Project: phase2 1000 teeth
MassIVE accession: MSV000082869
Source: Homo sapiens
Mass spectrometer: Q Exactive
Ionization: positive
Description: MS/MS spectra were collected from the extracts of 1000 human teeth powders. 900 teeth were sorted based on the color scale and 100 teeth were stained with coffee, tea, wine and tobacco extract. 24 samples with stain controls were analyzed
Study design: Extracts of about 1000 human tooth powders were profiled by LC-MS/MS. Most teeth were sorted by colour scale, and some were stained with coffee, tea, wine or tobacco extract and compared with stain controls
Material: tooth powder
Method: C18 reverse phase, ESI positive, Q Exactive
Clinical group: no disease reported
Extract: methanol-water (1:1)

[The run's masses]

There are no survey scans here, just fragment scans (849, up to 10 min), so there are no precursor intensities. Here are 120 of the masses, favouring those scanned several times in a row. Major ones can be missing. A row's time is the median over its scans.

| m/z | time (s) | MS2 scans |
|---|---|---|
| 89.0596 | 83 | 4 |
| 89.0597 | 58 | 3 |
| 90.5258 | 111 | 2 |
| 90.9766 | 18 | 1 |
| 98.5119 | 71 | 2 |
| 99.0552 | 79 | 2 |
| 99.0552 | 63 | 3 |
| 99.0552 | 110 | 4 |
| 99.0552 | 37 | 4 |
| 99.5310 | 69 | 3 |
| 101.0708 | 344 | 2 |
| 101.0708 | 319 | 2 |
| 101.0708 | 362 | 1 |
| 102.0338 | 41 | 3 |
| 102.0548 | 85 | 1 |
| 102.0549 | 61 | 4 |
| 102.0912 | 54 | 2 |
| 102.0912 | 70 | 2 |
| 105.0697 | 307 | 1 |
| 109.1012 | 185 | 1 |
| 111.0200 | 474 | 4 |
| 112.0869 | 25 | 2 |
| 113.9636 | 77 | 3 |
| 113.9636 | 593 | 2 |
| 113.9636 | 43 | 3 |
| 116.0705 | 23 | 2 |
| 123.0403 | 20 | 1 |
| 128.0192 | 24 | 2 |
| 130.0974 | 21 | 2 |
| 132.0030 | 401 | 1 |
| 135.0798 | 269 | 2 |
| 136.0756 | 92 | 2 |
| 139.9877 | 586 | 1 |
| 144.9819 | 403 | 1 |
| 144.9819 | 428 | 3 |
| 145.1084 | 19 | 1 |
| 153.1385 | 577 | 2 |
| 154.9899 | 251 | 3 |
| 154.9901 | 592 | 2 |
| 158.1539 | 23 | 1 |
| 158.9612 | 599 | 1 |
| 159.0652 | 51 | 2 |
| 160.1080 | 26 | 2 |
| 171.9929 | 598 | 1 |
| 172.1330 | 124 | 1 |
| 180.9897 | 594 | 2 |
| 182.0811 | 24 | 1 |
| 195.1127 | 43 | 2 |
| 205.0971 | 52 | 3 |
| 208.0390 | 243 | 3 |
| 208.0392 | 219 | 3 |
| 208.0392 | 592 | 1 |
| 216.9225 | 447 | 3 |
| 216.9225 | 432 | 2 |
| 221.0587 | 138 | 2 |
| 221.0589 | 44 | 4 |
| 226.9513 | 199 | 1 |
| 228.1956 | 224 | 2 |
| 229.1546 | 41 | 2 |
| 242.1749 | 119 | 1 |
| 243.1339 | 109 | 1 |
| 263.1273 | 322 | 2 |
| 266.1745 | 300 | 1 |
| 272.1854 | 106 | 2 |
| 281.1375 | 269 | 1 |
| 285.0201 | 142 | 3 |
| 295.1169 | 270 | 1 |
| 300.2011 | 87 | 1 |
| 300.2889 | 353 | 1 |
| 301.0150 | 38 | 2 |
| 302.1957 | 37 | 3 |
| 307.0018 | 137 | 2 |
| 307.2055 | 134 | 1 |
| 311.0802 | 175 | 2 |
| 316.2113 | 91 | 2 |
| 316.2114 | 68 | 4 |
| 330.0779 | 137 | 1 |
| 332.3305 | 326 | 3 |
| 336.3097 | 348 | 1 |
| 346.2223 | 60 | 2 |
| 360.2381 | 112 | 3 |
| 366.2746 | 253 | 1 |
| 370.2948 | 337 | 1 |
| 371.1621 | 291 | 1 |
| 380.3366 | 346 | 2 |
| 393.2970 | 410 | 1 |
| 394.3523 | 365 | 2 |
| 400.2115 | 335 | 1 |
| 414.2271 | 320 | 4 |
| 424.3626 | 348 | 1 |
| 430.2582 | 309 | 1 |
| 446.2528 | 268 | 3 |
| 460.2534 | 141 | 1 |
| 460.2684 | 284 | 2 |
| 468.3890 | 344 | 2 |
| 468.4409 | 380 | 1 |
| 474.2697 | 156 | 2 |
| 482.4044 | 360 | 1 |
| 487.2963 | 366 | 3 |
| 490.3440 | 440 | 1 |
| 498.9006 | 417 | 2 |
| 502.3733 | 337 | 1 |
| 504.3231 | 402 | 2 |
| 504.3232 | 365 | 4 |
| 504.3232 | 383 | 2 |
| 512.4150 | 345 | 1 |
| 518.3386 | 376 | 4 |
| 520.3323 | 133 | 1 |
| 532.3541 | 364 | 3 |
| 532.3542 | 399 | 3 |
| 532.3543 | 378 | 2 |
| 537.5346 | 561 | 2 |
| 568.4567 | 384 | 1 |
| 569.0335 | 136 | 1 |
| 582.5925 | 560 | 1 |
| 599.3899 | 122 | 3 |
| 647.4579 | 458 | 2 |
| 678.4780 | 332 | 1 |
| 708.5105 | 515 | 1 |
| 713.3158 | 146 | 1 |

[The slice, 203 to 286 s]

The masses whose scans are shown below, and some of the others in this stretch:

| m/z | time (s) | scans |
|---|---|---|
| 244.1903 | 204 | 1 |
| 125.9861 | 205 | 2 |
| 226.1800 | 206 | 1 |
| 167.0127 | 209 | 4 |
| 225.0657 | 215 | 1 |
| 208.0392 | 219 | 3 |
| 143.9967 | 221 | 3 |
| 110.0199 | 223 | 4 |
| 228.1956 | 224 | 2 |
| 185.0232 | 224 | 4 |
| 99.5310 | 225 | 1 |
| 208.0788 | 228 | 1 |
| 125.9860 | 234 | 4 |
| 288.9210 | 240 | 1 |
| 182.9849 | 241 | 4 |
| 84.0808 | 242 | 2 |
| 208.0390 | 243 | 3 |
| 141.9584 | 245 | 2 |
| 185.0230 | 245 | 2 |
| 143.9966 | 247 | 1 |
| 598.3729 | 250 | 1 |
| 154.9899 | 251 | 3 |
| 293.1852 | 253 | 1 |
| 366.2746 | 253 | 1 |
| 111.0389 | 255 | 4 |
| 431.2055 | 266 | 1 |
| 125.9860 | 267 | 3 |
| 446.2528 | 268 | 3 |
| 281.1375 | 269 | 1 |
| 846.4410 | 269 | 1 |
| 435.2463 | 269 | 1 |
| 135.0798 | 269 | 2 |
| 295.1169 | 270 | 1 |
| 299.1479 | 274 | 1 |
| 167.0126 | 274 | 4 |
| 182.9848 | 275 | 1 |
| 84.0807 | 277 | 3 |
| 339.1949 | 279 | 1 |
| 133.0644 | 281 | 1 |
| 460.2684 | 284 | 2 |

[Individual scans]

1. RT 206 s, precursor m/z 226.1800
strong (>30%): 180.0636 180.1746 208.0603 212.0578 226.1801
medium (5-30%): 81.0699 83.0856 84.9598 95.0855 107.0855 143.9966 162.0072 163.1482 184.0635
The ion is C13H24NO2+. This scan alone may not settle the call.

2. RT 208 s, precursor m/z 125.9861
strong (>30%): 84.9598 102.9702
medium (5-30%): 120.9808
Reads as calcium adduct ion (CaC3H4NO2+). Confidence 0.65.

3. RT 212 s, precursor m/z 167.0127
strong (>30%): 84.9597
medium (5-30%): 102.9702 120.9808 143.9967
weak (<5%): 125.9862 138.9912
Reads as inorganic or metal-containing ion. Confidence 0.80.

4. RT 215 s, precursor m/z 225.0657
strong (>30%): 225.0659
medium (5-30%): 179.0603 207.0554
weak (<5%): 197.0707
Likely phenazine-1-carboxylic acid, O=C(O)c1cccc2nc3ccccc3nc12 (C13H8N2O2, [M+H]+). Confidence 0.90. Likely class: Diazanaphthalenes.
Chance of each structure for C13H8N2O2 [M+H]+:
- phenazine-1-carboxylic acid, O=C(O)c1cccc2nc3ccccc3nc12 (0.90)
- something else (0.10)
Annotated peaks:
- m/z 225.0659 C13H9N2O2+ (precursor)
- m/z 207.0554 C13H7N2O+ (loss of H2O)
- m/z 197.0707 C12H9N2O+ (loss of CO)
- m/z 179.0603 C12H7N2+ (loss of CH2O2)

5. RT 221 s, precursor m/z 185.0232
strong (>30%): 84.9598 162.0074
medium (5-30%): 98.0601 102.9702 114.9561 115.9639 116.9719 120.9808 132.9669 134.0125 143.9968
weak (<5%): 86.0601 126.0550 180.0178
Reads as calcium adduct ion (CaC5H9N2O3+). Confidence 0.93.

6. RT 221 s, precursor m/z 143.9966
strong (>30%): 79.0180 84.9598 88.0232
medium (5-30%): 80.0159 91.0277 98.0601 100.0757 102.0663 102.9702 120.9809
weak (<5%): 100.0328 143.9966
Reads as calcium adduct ion (CaC3H6NO3+). Confidence 0.58.

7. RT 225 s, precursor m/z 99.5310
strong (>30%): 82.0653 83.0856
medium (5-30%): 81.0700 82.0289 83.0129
No confident formula. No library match.

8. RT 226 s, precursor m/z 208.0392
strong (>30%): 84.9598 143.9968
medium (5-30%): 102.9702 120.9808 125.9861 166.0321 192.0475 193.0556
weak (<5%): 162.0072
Reads as calcium adduct ion (CaC7H10N3O2+). Confidence 0.80.

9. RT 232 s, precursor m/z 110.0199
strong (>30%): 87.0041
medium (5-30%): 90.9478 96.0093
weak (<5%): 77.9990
Reads as inorganic or metal-containing ion. Confidence 0.92.

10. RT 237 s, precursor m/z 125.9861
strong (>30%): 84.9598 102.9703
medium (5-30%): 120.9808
Reads as calcium adduct ion (CaC3H4NO2+). Confidence 0.65.

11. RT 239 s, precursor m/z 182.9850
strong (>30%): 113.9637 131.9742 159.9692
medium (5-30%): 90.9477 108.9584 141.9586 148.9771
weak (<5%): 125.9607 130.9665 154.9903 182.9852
Reads as inorganic or metal-containing ion. Confidence 0.80.

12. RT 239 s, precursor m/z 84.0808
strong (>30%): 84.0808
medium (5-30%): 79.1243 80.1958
The ion is C5H10N+. Possibly formed in the source.

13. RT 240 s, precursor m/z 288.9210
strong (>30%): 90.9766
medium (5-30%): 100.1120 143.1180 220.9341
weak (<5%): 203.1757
Reads as inorganic or metal-containing ion. This scan alone may not settle the call. Confidence 0.70.

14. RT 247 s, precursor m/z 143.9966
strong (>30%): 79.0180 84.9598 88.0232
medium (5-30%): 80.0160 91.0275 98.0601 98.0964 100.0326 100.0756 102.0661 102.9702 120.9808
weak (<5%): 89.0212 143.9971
Fragments with one fitting formula: 79.0180 C5H3O+. No confident formula. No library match.

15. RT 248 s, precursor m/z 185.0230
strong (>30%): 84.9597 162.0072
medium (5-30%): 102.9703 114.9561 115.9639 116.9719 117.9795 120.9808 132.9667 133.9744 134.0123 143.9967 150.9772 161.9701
Reads as inorganic or metal-containing ion. Confidence 0.80.

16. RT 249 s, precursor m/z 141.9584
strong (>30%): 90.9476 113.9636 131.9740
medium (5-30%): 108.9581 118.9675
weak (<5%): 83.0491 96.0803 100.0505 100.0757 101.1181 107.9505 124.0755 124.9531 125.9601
Reads as iron adduct ion (FeC3H4NO2+). Confidence 0.97.

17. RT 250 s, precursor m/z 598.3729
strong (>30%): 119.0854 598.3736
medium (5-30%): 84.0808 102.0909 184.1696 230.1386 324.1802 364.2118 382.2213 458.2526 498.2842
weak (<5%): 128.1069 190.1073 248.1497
Ranked ion formulas (unconfirmed): C35H52NO7+, score 0.73. Assuming C35H52NO7+: assigned product ions: 498.2842 C29H40NO6+, 458.2526 C26H36NO6+, 382.2213 C20H32NO6+, 364.2118 C20H30NO5+, 324.1802 C17H26NO5+, 248.1497 C11H22NO5+, 230.1386 C11H20NO4+, 190.1073 C8H16NO4+, 184.1696 C11H22NO+, 128.1069 C7H14NO+, 119.0854 C9H11+, 102.0909 C5H12NO+, 84.0808 C5H10N+. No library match.

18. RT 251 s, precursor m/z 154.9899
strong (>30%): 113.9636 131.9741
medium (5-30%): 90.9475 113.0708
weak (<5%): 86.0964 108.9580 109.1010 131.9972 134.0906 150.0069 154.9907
Reads as inorganic or metal-containing ion. Confidence 0.80.

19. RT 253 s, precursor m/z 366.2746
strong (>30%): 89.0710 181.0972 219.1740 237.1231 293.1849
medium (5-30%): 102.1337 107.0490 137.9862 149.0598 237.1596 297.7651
Likely CCC(=O)NNC(=O)CCc1cc(C(C)(C)C)c(O)c(C(C)(C)C)c1 (C20H32N2O3, [M+NH4]+). Confidence 0.75.
Chance of each structure for C20H32N2O3 [M+NH4]+:
- CCC(=O)NNC(=O)CCc1cc(C(C)(C)C)c(O)c(C(C)(C)C)c1 (0.75)
- something else (0.25)
Annotated peaks:
- m/z 293.1849 C16H25N2O3+ (loss of C4H11N)
- m/z 237.1596 C13H21N2O2+
- m/z 237.1231 C12H17N2O3+
- m/z 219.1740 C15H23O+
- m/z 181.0972 C9H13N2O2+
- m/z 149.0598 C9H9O2+
- m/z 107.0490 C7H7O+ hydroxybenzyl
- m/z 89.0710 C3H9N2O+

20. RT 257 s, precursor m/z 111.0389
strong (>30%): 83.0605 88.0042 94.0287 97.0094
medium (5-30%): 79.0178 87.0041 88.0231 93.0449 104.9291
No confident formula. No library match.

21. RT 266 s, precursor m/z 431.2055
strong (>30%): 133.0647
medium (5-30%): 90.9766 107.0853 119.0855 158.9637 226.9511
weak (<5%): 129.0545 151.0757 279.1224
Fragments with one fitting formula: 119.0855 C9H11+, 107.0853 C8H11+. No confident formula. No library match.

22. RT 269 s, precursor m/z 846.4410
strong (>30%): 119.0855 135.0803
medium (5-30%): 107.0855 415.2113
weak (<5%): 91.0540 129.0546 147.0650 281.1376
[2M+NH4]+ of C24H30O6; a weak lead is Dimethyldibenzylidene sorbitol, Cc1ccc(C2OC3COC(c4ccc(C)c(C)c4)OC3C(C(O)CO)O2)cc1C or something close to it. This ion alone may not settle the call. Confidence 0.51.
Annotated peaks:
- m/z 415.2113 C24H31O6+
- m/z 281.1376 C15H21O5+
- m/z 135.0803 C9H11O+
- m/z 119.0855 C9H11+
- m/z 107.0855 C8H11+

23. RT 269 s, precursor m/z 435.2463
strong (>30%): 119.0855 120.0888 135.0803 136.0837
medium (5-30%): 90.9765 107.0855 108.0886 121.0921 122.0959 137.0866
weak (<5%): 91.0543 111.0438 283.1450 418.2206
Fragments with one fitting formula: 135.0803 C9H11O+, 119.0855 C9H11+, 107.0855 C8H11+. No confident formula. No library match.

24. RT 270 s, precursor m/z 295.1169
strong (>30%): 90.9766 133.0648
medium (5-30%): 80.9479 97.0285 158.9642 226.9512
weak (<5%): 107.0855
The ion is C15H19O6+. This scan alone may not settle the call. Some main peaks are unassigned, so the spectrum may be mixed.

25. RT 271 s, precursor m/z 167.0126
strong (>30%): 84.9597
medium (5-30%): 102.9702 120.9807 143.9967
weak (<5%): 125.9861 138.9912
Reads as inorganic or metal-containing ion. Confidence 0.80.

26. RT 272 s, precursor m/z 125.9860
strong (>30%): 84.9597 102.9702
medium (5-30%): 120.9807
Reads as calcium adduct ion (CaC3H4NO2+). Confidence 0.65.

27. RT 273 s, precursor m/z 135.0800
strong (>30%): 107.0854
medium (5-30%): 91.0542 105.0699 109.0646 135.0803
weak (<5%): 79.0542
Likely formula C9H10O ([M+H]+, ion C9H11O+). Confidence 0.88.
Chance of each structure for C9H10O [M+H]+:
- 3,4-Dimethylbenzaldehyde, Cc1ccc(C=O)cc1C (0.15)
- 2,4-Dimethylbenzaldehyde, Cc1ccc(C=O)c(C)c1 (0.07)
- 3,5-Dimethylbenzaldehyde, Cc1cc(C)cc(C=O)c1 (0.04)
- something else (0.74)
Annotated peaks:
- m/z 135.0803 C9H11O+ (precursor)
- m/z 109.0646 C7H9O+ (loss of C2H2)
- m/z 107.0854 C8H11+ (loss of CO)
- m/z 105.0699 C8H9+ (loss of CH2O)
- m/z 91.0542 C7H7+ (loss of C2H4O)

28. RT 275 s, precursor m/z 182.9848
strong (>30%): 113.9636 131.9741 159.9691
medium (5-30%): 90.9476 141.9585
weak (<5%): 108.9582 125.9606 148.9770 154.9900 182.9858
Reads as inorganic or metal-containing ion. Confidence 0.80.

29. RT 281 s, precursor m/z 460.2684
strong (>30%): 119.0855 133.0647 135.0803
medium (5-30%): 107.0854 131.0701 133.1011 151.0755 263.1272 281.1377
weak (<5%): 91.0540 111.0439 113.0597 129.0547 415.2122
Likely formula C26H34O6 ([M+NH4]+, ion C26H38NO6+). This scan alone may not settle the call. Confidence 0.76.
Annotated peaks:
- m/z 415.2122 C24H31O6+ (loss of C2H7N)
- m/z 281.1377 C15H21O5+
- m/z 263.1272 C15H19O4+
- m/z 151.0755 C9H11O2+
- m/z 135.0803 C9H11O+
- m/z 133.1011 C10H13+
- m/z 133.0647 C9H9O+
- m/z 131.0701 C6H11O3+
- m/z 129.0547 C6H9O3+
- m/z 119.0855 C9H11+
- m/z 113.0597 C6H9O2+
- m/z 107.0854 C8H11+

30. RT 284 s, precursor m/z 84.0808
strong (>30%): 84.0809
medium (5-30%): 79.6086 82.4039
Ion formula probably C5H10N+. Possibly formed in the source.

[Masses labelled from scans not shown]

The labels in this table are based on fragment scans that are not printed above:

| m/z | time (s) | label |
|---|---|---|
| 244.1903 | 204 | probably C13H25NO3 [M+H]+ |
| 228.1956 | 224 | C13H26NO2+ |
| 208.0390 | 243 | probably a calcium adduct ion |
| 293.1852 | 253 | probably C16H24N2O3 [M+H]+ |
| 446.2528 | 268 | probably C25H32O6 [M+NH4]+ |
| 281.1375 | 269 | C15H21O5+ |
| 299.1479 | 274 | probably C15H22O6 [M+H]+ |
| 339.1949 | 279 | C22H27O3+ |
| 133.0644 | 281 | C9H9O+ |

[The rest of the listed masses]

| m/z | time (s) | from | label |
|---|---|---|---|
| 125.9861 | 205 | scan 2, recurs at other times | probably a calcium adduct ion (perhaps background, or a peak's tail) |
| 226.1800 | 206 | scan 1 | probably C13H24NO2+ |
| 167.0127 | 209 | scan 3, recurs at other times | probably an inorganic or metal-containing ion (perhaps background, or a peak's tail) |
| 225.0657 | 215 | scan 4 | likely phenazine-1-carboxylic acid, C13H8N2O2 [M+H]+ |
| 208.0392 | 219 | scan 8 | probably a calcium adduct ion |
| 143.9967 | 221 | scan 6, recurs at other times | probably a calcium adduct ion (perhaps background, or a peak's tail) |
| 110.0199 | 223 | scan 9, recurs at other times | probably an inorganic or metal-containing ion (perhaps background, or a peak's tail) |
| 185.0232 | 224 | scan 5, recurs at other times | probably a calcium adduct ion (perhaps background, or a peak's tail) |
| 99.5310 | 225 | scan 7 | unlabelled |
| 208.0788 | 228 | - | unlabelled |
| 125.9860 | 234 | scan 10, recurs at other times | probably a calcium adduct ion (perhaps background, or a peak's tail) |
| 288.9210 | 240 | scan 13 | probably an inorganic or metal-containing ion |
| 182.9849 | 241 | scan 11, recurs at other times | probably an inorganic or metal-containing ion (perhaps background, or a peak's tail) |
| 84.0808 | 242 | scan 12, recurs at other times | probably C5H10N+ (perhaps background, or a peak's tail) |
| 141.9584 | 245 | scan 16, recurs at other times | probably an iron adduct ion (perhaps background, or a peak's tail) |
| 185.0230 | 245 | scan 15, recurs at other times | probably an inorganic or metal-containing ion (perhaps background, or a peak's tail) |
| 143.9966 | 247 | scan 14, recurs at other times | unlabelled (perhaps background, or a peak's tail) |
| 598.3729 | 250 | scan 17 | unlabelled |
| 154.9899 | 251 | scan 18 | probably an inorganic or metal-containing ion |
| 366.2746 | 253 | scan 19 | likely CCC(=O)NNC(=O)CCc1cc(C(C)(C)C)c(O)c(C(C)(C)C)c1, C20H32N2O3 [M+NH4]+ |
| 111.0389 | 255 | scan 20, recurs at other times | unlabelled (perhaps background, or a peak's tail) |
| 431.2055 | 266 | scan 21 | unlabelled |
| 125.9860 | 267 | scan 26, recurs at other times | probably a calcium adduct ion (perhaps background, or a peak's tail) |
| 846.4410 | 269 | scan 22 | tentatively Dimethyldibenzylidene sorbitol or an isomer, C24H30O6 [2M+NH4]+ |
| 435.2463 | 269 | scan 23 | unlabelled |
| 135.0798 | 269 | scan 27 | probably C9H10O [M+H]+ |
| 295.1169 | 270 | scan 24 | probably C15H19O6+ (the spectrum may be mixed) |
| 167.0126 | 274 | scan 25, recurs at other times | probably an inorganic or metal-containing ion (perhaps background, or a peak's tail) |
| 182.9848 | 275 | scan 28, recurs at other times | probably an inorganic or metal-containing ion (perhaps background, or a peak's tail) |
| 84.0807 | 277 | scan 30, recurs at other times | tentatively C5H10N+ (perhaps background, or a peak's tail) |
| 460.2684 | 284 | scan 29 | probably C26H34O6 [M+NH4]+ |